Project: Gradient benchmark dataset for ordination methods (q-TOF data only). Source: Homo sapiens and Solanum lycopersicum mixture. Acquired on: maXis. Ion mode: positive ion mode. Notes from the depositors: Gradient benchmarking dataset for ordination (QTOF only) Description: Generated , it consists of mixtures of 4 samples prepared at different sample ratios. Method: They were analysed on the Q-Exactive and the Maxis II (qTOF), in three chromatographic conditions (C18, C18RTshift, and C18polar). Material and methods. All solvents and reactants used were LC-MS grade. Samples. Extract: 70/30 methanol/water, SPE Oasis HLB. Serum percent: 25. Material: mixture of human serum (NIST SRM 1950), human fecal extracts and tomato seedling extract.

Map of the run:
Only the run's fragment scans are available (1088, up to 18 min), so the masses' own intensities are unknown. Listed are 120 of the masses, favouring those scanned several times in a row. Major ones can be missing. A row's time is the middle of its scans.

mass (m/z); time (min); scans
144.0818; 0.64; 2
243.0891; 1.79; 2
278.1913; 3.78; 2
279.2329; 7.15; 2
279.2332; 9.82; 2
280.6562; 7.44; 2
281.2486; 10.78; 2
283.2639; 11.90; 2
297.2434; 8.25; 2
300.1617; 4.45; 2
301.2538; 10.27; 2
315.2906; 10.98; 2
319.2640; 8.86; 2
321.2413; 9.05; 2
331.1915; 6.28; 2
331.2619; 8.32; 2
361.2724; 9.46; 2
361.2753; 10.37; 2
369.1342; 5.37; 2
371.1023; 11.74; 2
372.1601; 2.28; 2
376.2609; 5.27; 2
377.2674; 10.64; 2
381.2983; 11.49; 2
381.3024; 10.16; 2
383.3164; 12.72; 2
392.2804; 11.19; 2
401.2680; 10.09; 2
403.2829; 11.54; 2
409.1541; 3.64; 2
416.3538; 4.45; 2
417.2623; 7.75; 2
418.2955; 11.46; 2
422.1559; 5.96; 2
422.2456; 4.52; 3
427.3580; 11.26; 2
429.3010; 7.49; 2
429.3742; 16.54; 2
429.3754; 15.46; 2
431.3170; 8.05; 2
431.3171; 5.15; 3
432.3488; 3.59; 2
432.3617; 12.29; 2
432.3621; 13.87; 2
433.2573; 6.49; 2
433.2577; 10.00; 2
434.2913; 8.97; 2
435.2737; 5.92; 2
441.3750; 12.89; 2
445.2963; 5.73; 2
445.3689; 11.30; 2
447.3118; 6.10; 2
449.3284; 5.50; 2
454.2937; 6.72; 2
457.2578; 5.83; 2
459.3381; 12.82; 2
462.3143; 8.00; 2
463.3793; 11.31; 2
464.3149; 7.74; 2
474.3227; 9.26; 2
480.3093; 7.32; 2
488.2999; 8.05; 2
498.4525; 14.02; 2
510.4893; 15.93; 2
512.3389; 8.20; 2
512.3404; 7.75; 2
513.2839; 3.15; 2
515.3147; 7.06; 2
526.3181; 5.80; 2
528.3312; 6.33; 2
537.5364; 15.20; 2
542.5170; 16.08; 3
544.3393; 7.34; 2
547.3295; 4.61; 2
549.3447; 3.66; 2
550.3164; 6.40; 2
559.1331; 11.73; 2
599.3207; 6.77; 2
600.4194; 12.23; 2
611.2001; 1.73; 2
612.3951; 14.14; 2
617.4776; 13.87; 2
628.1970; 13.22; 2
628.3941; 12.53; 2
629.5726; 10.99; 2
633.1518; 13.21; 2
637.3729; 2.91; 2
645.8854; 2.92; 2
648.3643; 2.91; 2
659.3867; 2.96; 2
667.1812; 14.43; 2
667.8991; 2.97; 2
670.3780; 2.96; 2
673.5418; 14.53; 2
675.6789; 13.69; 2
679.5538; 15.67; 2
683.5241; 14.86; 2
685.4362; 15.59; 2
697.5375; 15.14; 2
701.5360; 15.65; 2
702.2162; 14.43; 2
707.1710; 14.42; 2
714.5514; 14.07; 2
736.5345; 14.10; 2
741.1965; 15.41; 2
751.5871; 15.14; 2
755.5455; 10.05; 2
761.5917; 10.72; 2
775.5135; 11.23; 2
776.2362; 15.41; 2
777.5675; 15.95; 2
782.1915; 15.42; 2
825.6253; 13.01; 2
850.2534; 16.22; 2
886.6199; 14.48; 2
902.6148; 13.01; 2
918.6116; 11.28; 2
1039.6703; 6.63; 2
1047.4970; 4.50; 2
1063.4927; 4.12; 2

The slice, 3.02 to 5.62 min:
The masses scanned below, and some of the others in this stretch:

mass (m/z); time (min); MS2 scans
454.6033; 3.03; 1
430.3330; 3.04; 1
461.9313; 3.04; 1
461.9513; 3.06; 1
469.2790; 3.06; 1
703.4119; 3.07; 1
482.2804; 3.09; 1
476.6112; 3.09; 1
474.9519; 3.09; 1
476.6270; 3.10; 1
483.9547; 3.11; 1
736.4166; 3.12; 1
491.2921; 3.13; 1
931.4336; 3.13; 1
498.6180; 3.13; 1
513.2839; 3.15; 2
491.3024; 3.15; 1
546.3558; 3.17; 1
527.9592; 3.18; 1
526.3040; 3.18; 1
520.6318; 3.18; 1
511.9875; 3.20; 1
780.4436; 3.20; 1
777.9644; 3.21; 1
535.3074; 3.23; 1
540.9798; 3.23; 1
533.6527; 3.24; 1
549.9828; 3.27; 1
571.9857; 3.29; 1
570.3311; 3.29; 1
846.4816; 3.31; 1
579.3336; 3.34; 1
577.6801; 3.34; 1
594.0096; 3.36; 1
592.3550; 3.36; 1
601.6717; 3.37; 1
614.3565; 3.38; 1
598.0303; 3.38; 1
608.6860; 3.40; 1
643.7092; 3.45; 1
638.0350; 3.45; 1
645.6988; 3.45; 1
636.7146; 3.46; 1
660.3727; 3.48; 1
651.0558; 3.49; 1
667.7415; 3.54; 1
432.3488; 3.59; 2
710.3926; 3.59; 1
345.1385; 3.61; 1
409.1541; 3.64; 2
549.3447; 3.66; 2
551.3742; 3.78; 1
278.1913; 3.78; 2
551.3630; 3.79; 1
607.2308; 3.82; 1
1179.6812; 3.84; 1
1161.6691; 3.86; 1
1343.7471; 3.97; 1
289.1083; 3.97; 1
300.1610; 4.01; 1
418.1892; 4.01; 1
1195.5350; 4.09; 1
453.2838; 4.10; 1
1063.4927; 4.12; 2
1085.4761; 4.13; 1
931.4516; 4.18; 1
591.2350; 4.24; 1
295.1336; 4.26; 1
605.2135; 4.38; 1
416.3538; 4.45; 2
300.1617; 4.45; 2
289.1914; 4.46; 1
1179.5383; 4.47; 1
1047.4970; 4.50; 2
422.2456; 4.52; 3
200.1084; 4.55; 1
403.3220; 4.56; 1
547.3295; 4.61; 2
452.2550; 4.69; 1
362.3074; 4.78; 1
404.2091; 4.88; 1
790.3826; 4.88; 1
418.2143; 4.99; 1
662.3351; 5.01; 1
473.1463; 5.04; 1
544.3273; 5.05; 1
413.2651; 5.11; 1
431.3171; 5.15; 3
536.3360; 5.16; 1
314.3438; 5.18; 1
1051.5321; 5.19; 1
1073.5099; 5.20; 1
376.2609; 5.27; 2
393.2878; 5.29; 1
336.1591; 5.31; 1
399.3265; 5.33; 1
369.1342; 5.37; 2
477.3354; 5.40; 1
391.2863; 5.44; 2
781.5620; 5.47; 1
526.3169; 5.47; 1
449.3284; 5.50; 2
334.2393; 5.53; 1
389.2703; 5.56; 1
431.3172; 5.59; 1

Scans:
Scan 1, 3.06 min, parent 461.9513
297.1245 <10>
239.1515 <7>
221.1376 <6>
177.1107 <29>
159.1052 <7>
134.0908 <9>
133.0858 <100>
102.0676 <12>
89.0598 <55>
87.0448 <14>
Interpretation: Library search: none. Formula: undetermined. Small ions: 89.0598 C4H9O2+, 87.0448 C4H7O2+.

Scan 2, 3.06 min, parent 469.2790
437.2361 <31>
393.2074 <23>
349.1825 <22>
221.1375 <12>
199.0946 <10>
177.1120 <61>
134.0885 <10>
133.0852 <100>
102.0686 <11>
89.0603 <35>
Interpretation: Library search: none. Formula: undetermined. Small ions: 89.0603 C4H9O2+.

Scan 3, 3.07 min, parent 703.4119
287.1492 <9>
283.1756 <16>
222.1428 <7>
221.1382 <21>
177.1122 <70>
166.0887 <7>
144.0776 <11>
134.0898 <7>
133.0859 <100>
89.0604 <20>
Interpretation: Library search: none. Formula: undetermined. Small ions: 133.0859 C6H13O3+, 89.0604 C4H9O2+.

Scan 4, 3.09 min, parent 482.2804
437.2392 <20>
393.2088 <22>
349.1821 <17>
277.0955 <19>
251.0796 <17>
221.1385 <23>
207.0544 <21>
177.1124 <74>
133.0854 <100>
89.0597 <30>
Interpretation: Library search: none. Formula: undetermined. Small ions: 89.0597 C4H9O2+.

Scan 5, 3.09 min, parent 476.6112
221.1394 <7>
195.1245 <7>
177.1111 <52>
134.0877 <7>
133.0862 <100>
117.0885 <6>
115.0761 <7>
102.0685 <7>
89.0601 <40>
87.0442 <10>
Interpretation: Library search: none. Formula: undetermined. Small ions: 133.0862 C6H13O3+, 115.0761 C6H11O2+, 89.0601 C4H9O2+, 87.0442 C4H7O2+.

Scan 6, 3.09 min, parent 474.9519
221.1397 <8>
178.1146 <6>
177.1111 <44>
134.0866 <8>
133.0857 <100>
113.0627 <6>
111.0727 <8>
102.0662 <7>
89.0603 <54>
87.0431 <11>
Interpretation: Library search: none. Formula: undetermined. Small ions: 102.0662 C3H8N3O+, 89.0603 C4H9O2+.

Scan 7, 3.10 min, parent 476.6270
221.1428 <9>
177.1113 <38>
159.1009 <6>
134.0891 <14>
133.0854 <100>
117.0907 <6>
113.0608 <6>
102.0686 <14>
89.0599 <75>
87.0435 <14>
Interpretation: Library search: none. Formula: undetermined. Small ions: 89.0599 C4H9O2+, 87.0435 C4H7O2+.

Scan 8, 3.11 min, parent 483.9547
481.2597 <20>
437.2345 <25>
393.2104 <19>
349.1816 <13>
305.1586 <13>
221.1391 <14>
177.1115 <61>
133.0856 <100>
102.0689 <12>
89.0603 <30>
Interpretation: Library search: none. Formula: undetermined. Small ions: 89.0603 C4H9O2+.

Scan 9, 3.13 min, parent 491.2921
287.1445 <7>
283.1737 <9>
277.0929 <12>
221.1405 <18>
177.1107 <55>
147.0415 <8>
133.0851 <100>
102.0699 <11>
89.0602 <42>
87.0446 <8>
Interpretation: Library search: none. Formula: undetermined. Small ions: 89.0602 C4H9O2+, 87.0446 C4H7O2+.

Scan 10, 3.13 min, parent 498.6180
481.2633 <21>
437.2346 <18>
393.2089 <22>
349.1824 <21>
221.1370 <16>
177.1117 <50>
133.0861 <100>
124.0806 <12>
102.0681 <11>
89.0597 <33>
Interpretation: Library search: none. Formula: undetermined. Small ions: 133.0861 C6H13O3+, 89.0597 C4H9O2+.

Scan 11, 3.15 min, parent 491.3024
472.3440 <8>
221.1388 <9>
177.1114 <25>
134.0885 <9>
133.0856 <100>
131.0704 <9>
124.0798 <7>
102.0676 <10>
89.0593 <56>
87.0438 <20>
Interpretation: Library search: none. Tentative formulas, best first: C28H43O7+, score 0.60. Top candidate: [M+H]+ of C28H42O7. Assuming C28H43O7+: fragments: 131.0704 C6H11O3+, 87.0438 C4H7O2+.

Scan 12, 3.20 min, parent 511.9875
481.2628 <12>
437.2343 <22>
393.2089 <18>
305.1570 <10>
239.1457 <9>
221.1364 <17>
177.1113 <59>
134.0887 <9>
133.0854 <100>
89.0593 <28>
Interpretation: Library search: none. Formula: undetermined. Small ions: 89.0593 C4H9O2+.

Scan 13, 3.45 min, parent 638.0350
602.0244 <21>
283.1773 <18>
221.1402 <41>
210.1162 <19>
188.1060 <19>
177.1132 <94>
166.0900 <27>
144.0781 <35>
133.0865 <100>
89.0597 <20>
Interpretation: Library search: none. Formula: undetermined. Small ions: 133.0865 C6H13O3+, 89.0597 C4H9O2+.

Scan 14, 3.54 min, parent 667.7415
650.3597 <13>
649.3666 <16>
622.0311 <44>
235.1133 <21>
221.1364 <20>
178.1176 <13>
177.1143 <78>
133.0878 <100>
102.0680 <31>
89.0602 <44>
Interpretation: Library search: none. Formula: undetermined. Small ions: 89.0602 C4H9O2+.

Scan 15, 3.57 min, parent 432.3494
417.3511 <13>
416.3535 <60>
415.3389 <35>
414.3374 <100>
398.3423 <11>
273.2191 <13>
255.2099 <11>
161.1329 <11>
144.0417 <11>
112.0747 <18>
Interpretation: Composition C27H46NO3+; not identified further. A better scan would help confirm this.

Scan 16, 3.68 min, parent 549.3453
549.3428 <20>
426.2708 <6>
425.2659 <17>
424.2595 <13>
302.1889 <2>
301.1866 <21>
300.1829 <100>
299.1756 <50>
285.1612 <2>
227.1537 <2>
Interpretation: C32H45N4O4+; most likely C32H44N4O4 as [M+H]+. No structure assigned. Likely class: Tetrapyrroles and derivatives. A better scan would help confirm this.
Annotated peaks:
- 299.1756: C18H23N2O2+
- 300.1829: C18H24N2O2+•
- 424.2595: C25H34N3O3+
- 425.2659: C25H35N3O3+•
- 549.3428: C32H45N4O4+ precursor

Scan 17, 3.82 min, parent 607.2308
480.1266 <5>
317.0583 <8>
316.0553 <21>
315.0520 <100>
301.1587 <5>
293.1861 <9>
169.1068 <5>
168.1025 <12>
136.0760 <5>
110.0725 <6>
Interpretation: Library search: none. Formula: undetermined. Small ions: 168.1025 C9H14NO2+, 136.0760 C8H10NO+.

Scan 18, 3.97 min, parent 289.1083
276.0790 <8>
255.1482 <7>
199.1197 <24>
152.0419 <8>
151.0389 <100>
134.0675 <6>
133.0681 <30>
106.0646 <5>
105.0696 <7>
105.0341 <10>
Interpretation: Best ion formula, uncertain: C16H17O5+.
Annotated peaks:
- 105.0341: C7H5O+
- 105.0696: C8H9+
- 151.0389: C8H7O3+

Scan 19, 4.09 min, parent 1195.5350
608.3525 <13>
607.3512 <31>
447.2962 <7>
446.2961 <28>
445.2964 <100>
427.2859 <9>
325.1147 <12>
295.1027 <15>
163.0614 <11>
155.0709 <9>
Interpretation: Composition C55H87O28+; not identified further. Likely class: Steroids and steroid derivatives.
Annotated peaks:
- 155.0709: C8H11O3+
- 295.1027: C11H19O9+
- 325.1147: C12H21O10+
- 427.2859: C27H39O4+
- 445.2964: C27H41O5+
- 446.2961: C34H38+•
- 447.2962: C23H43O8+

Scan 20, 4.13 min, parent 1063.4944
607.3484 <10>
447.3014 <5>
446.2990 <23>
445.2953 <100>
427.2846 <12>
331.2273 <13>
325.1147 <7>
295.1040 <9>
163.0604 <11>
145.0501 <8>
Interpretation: C50H79O24+; most likely C50H78O24 as [M+H]+. No structure assigned. Likely class: Steroids and steroid derivatives.
Annotated peaks:
- 145.0501: C6H9O4+
- 163.0604: C6H11O5+
- 295.1040: C11H19O9+
- 325.1147: C12H21O10+
- 331.2273: C21H31O3+
- 427.2846: C27H39O4+
- 445.2953: C27H41O5+
- 607.3484: C33H51O10+

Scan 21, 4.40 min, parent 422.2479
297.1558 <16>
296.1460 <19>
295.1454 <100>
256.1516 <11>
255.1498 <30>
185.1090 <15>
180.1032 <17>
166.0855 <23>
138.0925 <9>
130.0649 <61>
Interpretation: C25H32N3O3+; most likely C25H31N3O3 as [M+H]+. No structure assigned. A better scan would help confirm this.
Annotated peaks:
- 130.0649: C9H8N+
- 166.0855: C9H12NO2+
- 255.1498: C16H19N2O+
- 295.1454: C18H19N2O2+

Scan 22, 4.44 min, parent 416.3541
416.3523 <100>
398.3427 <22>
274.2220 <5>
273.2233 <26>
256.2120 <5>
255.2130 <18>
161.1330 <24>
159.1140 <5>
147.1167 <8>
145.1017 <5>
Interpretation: Best ion formula, uncertain: C27H46NO2+. May be an in-source fragment.

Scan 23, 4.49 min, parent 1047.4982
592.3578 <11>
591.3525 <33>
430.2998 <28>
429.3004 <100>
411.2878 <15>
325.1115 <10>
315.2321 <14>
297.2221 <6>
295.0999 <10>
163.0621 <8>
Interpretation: C50H79O23+; most likely C50H78O23 as [M+H]+. No structure assigned. Likely class: Steroids and steroid derivatives. A better scan would help confirm this.
Annotated peaks:
- 297.2221: C21H29O+
- 315.2321: C21H31O2+
- 325.1115: C12H21O10+
- 411.2878: C27H39O3+
- 429.3004: C27H41O4+
- 591.3525: C33H51O9+

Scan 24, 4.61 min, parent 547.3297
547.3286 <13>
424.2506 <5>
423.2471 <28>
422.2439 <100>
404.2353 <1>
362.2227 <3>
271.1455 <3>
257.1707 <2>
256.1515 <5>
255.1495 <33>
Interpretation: C32H43N4O4+; most likely C32H42N4O4 as [M+H]+. No structure assigned. Likely class: Tetrapyrroles and derivatives.
Annotated peaks:
- 255.1495: C16H19N2O+
- 422.2439: C25H32N3O3+
- 547.3286: C32H43N4O4+ precursor

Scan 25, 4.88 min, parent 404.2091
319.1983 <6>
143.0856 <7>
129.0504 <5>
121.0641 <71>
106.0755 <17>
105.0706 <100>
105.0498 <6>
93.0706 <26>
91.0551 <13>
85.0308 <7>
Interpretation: C22H30NO6+; most likely C22H26O6 as [M+NH4]+. No structure assigned.
Possible structures for C22H26O6 [M+NH4]+ (probability):
- Cc1ccc(C2OC3COC(c4ccc(C)cc4)OC3C(C(O)CO)O2)cc1 0.26
- Cc1ccc(C2OCC(C(O)C(O)C3COC(c4ccc(C)cc4)O3)O2)cc1 0.08
- Cc1ccccc1C1OC2COC(c3ccccc3C)OC2C(C(O)CO)O1 0.05
- Cc1ccc(C2OCC(C3OC(c4ccc(C)cc4)OC3C(O)CO)O2)cc1 0.05
- other 0.56
Annotated peaks:
- 91.0551: C7H7+
- 93.0706: C7H9+
- 105.0706: C8H9+
- 121.0641: C8H9O+
- 143.0856: C11H11+

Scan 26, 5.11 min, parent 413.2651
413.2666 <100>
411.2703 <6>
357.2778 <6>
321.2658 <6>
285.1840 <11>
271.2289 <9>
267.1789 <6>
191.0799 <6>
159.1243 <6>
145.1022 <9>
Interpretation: Best ion formula, uncertain: C24H38NaO4+. A better scan would help confirm this.

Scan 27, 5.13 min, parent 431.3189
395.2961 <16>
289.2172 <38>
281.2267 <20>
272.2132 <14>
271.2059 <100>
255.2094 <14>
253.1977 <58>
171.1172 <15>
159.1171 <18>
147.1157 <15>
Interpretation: C27H43O4+; most likely C27H42O4 as [M+H]+. No structure assigned.
Possible structures for C27H42O4 [M+H]+ (probability):
- 1beta-Hydroxycrabbogenin, C=C1CCC2(OC1)OC1CC3C4CCC5CC(O)CC(O)C5(C)C4CCC3(C)C1C2C 0.11
- other 0.89
Annotated peaks:
- 159.1171: C12H15+
- 171.1172: C13H15+
- 255.2094: C19H27+
- 271.2059: C19H27O+
- 272.2132: C19H28O+•
- 281.2267: C21H29+
- 289.2172: C19H29O2+
- 395.2961: C27H39O2+ loss of 2 H2O

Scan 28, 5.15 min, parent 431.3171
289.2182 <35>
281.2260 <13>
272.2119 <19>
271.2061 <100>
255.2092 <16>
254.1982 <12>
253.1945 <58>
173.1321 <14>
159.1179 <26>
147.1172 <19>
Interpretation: Composition C27H43O4+; not identified further. A better scan would help confirm this.
Annotated peaks:
- 147.1172: C11H15+
- 173.1321: C13H17+
- 253.1945: C19H25+
- 271.2061: C19H27O+
- 281.2260: C21H29+

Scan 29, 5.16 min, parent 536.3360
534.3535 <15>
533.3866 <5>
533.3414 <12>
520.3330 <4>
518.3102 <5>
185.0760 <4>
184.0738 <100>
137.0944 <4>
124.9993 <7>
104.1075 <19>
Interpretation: Tentatively the lipid PC 18:1 (C26H50NO8P, [M+H]+).
Annotated peaks:
- 104.1075: C5H14NO+
- 124.9993: C2H6O4P+
- 184.0738: C5H15NO4P+

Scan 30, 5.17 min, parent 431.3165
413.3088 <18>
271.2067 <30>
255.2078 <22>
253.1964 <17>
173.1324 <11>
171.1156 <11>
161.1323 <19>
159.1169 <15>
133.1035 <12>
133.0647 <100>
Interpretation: Composition C27H43O4+; not identified further. A better scan would help confirm this.
Possible structures for C27H42O4 [M+H]+ (probability):
- 1beta-Hydroxycrabbogenin, C=C1CCC2(OC1)OC1CC3C4CCC5CC(O)CC(O)C5(C)C4CCC3(C)C1C2C 0.18
- other 0.82
Annotated peaks:
- 133.0647: C9H9O+
- 159.1169: C12H15+
- 161.1323: C12H17+
- 173.1324: C13H17+
- 253.1964: C19H25+
- 271.2067: C19H27O+

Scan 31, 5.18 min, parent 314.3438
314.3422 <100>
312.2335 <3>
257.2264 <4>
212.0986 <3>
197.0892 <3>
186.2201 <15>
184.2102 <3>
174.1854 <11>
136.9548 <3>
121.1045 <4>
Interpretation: Composition C20H44NO+; not identified further. A better scan would help confirm this.

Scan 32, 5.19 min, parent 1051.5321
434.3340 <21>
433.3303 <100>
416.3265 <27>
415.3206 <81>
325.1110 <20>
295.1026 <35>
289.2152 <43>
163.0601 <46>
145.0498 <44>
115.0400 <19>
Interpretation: Tentatively Gitonin, CC1CCC2(OC1)OC1CC3C4CCC5CC(OC6OC(CO)C(OC7OC(CO)C(O)C(OC8OCC(O)C(O)C8O)C7OC7OC(CO)C(O)C(O)C7O)C(O)C6O)C(O)CC5(C)C4CCC3(C)C1C2C or a related isomer (C50H82O23, [M+H]+). Likely class: Steroids and steroid derivatives.
Possible structures for C50H82O23 [M+H]+ (probability):
- Gitonin, CC1CCC2(OC1)OC1CC3C4CCC5CC(OC6OC(CO)C(OC7OC(CO)C(O)C(OC8OCC(O)C(O)C8O)C7OC7OC(CO)C(O)C(O)C7O)C(O)C6O)C(O)CC5(C)C4CCC3(C)C1C2C 0.12
- other 0.88
Annotated peaks:
- 115.0400: C5H7O3+
- 145.0498: C6H9O4+
- 163.0601: C6H11O5+
- 289.2152: C19H29O2+
- 295.1026: C11H19O9+
- 415.3206: C27H43O3+
- 433.3303: C27H45O4+

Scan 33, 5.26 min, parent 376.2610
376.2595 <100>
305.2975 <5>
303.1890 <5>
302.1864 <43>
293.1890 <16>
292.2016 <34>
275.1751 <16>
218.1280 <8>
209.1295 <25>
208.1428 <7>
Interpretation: Tentatively CC(C)(C)C(=O)Nc1cc(NC(=O)C(C)(C)C)cc(NC(=O)C(C)(C)C)c1 or a related isomer (C21H33N3O3, [M+H]+). Likely class: Benzene and substituted derivatives.
Possible structures for C21H33N3O3 [M+H]+ (probability):
- CC(C)(C)C(=O)Nc1cc(NC(=O)C(C)(C)C)cc(NC(=O)C(C)(C)C)c1 0.40
- other 0.60
Annotated peaks:
- 209.1295: C11H17N2O2+
- 218.1280: C12H16N3O+
- 275.1751: C16H23N2O2+
- 292.2016: C16H26N3O2+ loss of C5H8O
- 302.1864: C17H24N3O2+ loss of C4H10O
- 376.2595: C21H34N3O3+ precursor

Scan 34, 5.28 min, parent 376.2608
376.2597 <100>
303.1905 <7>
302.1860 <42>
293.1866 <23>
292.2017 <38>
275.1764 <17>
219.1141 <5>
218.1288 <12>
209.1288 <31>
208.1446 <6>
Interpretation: Tentatively CC(C)(C)C(=O)Nc1cc(NC(=O)C(C)(C)C)cc(NC(=O)C(C)(C)C)c1 or a related isomer (C21H33N3O3, [M+H]+). Likely class: Benzene and substituted derivatives.
Possible structures for C21H33N3O3 [M+H]+ (probability):
- CC(C)(C)C(=O)Nc1cc(NC(=O)C(C)(C)C)cc(NC(=O)C(C)(C)C)c1 0.41
- other 0.59
Annotated peaks:
- 208.1446: C11H18N3O+
- 209.1288: C11H17N2O2+
- 218.1288: C12H16N3O+
- 275.1764: C16H23N2O2+
- 292.2017: C16H26N3O2+ loss of C5H8O
- 293.1866: C16H25N2O3+ loss of C5H9N
- 302.1860: C17H24N3O2+ loss of C4H10O
- 376.2597: C21H34N3O3+ precursor

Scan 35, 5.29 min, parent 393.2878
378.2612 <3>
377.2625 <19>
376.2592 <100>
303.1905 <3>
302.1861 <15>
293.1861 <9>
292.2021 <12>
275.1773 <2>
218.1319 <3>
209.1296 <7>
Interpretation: Appears at about the same time as scan 33, and the two masses fit one molecule, C21H33N3O3, as [M+H]+ there and [M+NH4]+ here. Tentatively CC(C)(C)C(=O)Nc1cc(NC(=O)C(C)(C)C)cc(NC(=O)C(C)(C)C)c1 or a related isomer (C21H33N3O3, [M+NH4]+). Likely class: Benzene and substituted derivatives.
Possible structures for C21H33N3O3 [M+NH4]+ (probability):
- CC(C)(C)C(=O)Nc1cc(NC(=O)C(C)(C)C)cc(NC(=O)C(C)(C)C)c1 0.39
- N-[3,5-bis(2-methylbutanoylamino)phenyl]-2-methylbutanamide, CCC(C)C(=O)Nc1cc(NC(=O)C(C)CC)cc(NC(=O)C(C)CC)c1 0.05
- other 0.56
Annotated peaks:
- 209.1296: C11H17N2O2+
- 292.2021: C16H26N3O2+
- 293.1861: C16H25N2O3+
- 302.1861: C19H26O3+•
- 376.2592: C21H34N3O3+ loss of NH3

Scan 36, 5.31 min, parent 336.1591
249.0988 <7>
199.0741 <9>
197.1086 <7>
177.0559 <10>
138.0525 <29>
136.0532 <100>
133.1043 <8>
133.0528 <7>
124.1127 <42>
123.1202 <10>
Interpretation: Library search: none. Formula: undetermined. Small ions: 124.1127 C8H14N+.

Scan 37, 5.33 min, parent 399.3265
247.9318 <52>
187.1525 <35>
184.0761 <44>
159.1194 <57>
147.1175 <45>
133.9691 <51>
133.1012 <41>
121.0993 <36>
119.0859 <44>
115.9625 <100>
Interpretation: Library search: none. Formula: undetermined. Small ions: 147.1175 C11H15+, 133.1012 C10H13+, 119.0859 C9H11+.

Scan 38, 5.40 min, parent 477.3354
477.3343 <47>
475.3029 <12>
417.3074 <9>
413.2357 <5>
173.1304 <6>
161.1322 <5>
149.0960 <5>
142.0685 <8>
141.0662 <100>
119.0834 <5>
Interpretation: Best ion formula, uncertain: C27H45N2O5+. A better scan would help confirm this.
Annotated peaks:
- 141.0662: C6H9N2O2+
- 149.0960: C10H13O+
- 161.1322: C12H17+
- 477.3343: C27H45N2O5+ precursor

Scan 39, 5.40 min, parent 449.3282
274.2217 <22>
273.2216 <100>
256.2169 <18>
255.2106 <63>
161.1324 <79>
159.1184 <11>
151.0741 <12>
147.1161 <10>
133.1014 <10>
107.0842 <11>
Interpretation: Composition C27H45O5+; not identified further.
Annotated peaks:
- 133.1014: C10H13+
- 147.1161: C11H15+
- 161.1324: C12H17+
- 255.2106: C19H27+
- 273.2216: C19H29O+

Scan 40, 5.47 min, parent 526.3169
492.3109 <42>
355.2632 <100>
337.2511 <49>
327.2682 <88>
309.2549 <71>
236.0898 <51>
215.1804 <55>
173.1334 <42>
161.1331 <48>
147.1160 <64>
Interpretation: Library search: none. Formula: undetermined. Small ions: 173.1334 C13H17+, 161.1331 C12H17+, 147.1160 C11H15+.

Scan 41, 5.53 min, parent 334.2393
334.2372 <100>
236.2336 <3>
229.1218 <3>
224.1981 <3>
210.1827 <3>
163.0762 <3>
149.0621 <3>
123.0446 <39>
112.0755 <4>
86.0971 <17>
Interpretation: C20H32NO3+; most likely C20H31NO3 as [M+H]+. No structure assigned.
Annotated peaks:
- 86.0971: C5H12N+
- 112.0755: C6H10NO+
- 123.0446: C7H7O2+
- 163.0762: C10H11O2+
- 334.2372: C20H32NO3+ precursor

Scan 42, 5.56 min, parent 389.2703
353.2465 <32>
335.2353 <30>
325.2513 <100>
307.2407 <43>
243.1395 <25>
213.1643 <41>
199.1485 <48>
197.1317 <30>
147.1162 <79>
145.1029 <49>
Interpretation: Tentatively 3,12-Diketocholanic acid, CC(CCC(=O)O)C1CCC2C3CCC4CC(=O)CCC4(C)C3CC(=O)C12C or a related isomer (C24H36O4, [M+H]+). Likely class: Steroids and steroid derivatives.
Possible structures for C24H36O4 [M+H]+ (probability):
- 3,12-Diketocholanic acid, CC(CCC(=O)O)C1CCC2C3CCC4CC(=O)CCC4(C)C3CC(=O)C12C 0.40
- 7,12-Dioxo-5beta-cholan-24-oic acid, CC(CCC(=O)O)C1CCC2C3C(=O)CC4CCCCC4(C)C3CC(=O)C12C 0.03
- other 0.57
Annotated peaks:
- 147.1162: C11H15+
- 197.1317: C15H17+
- 199.1485: C15H19+
- 213.1643: C16H21+
- 307.2407: C23H31+
- 325.2513: C23H33O+ loss of CH2O2 + H2O
- 335.2353: C24H31O+ loss of 3 H2O
- 353.2465: C24H33O2+ loss of 2 H2O

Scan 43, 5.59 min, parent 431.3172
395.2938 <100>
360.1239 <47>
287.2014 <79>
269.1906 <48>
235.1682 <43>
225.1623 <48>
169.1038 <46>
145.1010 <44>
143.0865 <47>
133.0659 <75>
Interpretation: Composition C27H43O4+; not identified further. A better scan would help confirm this.

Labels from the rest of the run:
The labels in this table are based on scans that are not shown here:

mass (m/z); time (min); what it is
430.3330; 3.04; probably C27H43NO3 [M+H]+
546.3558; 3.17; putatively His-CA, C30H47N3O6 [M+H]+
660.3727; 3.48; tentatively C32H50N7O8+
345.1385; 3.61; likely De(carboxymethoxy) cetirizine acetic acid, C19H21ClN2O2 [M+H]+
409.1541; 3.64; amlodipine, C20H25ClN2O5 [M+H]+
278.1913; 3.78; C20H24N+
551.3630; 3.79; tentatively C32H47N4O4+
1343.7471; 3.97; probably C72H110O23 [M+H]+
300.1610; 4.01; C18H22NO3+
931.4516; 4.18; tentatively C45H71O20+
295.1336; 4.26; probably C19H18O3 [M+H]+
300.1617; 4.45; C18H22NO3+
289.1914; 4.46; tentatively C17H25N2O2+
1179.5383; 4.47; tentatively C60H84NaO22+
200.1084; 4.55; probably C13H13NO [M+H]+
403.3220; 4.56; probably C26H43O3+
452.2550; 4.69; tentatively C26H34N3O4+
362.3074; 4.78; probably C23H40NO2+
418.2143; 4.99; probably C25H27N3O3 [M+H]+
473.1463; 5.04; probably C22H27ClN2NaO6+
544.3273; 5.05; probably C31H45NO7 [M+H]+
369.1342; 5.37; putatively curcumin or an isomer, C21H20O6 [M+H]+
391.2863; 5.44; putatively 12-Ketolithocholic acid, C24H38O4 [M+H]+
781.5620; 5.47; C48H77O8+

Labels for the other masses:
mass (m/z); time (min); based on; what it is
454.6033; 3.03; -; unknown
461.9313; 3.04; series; likely an ethoxylated polymer, in a series 44.026 Da apart in neutral mass
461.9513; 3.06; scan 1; unknown
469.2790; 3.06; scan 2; unknown
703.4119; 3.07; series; likely an ethoxylated polymer, in a series 44.026 Da apart in neutral mass
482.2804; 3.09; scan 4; unknown
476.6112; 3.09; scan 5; unknown
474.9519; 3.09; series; likely an ethoxylated polymer, in a series 44.026 Da apart in neutral mass
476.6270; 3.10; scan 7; unknown
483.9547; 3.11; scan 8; unknown
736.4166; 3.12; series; likely an ethoxylated polymer, in a series 44.026 Da apart in neutral mass
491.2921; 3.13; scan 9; unknown
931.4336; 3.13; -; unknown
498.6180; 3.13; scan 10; unknown
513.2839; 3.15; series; likely an ethoxylated polymer, in a series 44.026 Da apart in neutral mass
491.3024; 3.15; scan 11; unknown
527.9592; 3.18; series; likely an ethoxylated polymer, in a series 44.026 Da apart in neutral mass
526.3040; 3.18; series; likely an ethoxylated polymer, in a series 44.026 Da apart in neutral mass
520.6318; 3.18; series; likely an ethoxylated polymer, in a series 44.026 Da apart in neutral mass
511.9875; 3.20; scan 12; unknown
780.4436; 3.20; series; likely an ethoxylated polymer, in a series 44.026 Da apart in neutral mass
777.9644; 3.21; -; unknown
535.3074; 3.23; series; likely an ethoxylated polymer, in a series 44.026 Da apart in neutral mass
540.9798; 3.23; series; likely an ethoxylated polymer, in a series 44.026 Da apart in neutral mass
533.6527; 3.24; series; likely an ethoxylated polymer, in a series 44.026 Da apart in neutral mass
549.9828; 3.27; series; likely an ethoxylated polymer, in a series 44.026 Da apart in neutral mass
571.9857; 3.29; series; likely an ethoxylated polymer, in a series 44.026 Da apart in neutral mass
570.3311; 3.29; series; likely an ethoxylated polymer, in a series 44.026 Da apart in neutral mass
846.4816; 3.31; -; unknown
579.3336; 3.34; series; likely an ethoxylated polymer, in a series 44.026 Da apart in neutral mass
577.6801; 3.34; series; likely an ethoxylated polymer, in a series 44.026 Da apart in neutral mass
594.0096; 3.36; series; likely an ethoxylated polymer, in a series 44.026 Da apart in neutral mass
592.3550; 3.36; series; likely an ethoxylated polymer, in a series 44.026 Da apart in neutral mass
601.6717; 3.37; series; likely an ethoxylated polymer, in a series 44.026 Da apart in neutral mass
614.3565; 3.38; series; likely an ethoxylated polymer, in a series 44.026 Da apart in neutral mass
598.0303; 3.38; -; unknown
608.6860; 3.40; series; likely an ethoxylated polymer, in a series 44.026 Da apart in neutral mass
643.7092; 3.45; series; likely an ethoxylated polymer, in a series 44.026 Da apart in neutral mass
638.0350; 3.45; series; likely an ethoxylated polymer, in a series 44.026 Da apart in neutral mass
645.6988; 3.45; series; likely an ethoxylated polymer, in a series 44.026 Da apart in neutral mass
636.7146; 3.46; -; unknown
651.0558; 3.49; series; likely an ethoxylated polymer, in a series 44.026 Da apart in neutral mass
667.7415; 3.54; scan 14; unknown
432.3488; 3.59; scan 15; probably C27H46NO3+
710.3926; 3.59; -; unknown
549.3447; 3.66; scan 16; probably C32H44N4O4 [M+H]+
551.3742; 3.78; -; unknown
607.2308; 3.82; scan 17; unknown
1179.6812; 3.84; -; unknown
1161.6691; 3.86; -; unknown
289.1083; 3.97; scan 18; tentatively C16H17O5+
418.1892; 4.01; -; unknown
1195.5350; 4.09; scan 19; C55H87O28+
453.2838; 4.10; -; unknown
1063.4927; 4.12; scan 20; probably C50H78O24 [M+H]+
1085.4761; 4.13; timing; probably [M+Na]+ of the molecule that gives 1063.4927 (C50H78O24)
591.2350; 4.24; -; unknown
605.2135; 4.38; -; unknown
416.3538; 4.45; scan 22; tentatively C27H46NO2+
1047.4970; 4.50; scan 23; probably C50H78O23 [M+H]+
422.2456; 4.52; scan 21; probably C25H31N3O3 [M+H]+
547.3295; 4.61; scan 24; probably C32H42N4O4 [M+H]+
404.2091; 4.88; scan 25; probably C22H26O6 [M+NH4]+
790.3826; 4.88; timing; probably [2M+NH4]+ of the molecule that gives 404.2091 (C22H26O6)
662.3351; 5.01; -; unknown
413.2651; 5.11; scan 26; tentatively C24H38NaO4+
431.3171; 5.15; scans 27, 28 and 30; probably C27H42O4 [M+H]+
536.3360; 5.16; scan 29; tentatively PC 18:1, C26H50NO8P [M+H]+
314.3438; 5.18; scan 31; probably C20H44NO+
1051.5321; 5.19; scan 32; tentatively Gitonin or an isomer, C50H82O23 [M+H]+
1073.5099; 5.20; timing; probably [M+Na]+ of the molecule that gives 1051.5321 (tentatively Gitonin or an isomer)
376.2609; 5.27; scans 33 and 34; tentatively CC(C)(C)C(=O)Nc1cc(NC(=O)C(C)(C)C)cc(NC(=O)C(C)(C)C)c1 or an isomer, C21H33N3O3 [M+H]+, usually a lab contaminant
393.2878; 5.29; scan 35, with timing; probably [M+NH4]+ of the molecule that gives 376.2609 (C21H33N3O3), usually a lab contaminant
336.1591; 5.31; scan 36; unknown
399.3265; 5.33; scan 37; unknown
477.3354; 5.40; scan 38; tentatively C27H45N2O5+
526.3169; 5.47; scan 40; unknown
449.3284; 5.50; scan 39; C27H45O5+
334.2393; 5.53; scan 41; probably C20H31NO3 [M+H]+
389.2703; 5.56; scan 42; tentatively 3,12-Diketocholanic acid or an isomer, C24H36O4 [M+H]+
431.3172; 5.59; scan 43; probably C27H43O4+

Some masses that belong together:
- At 4.12 min, 2 masses probably come from one molecule, C50H78O24: 1063.4927 [M+H]+ and 1085.4761 [M+Na]+.
- At 4.88 min, 2 masses probably come from one molecule, C22H26O6: 404.2091 [M+NH4]+ and 790.3826 [2M+NH4]+.
- At 5.19 min, 2 masses probably come from one molecule, tentatively Gitonin or an isomer (C50H82O23): 1051.5321 [M+H]+ and 1073.5099 [M+Na]+.
- At 5.27 min, 2 masses probably come from one molecule, tentatively CC(C)(C)C(=O)Nc1cc(NC(=O)C(C)(C)C)cc(NC(=O)C(C)(C)C)c1 or an isomer (C21H33N3O3), usually a lab contaminant: 376.2609 [M+H]+ and 393.2878 [M+NH4]+.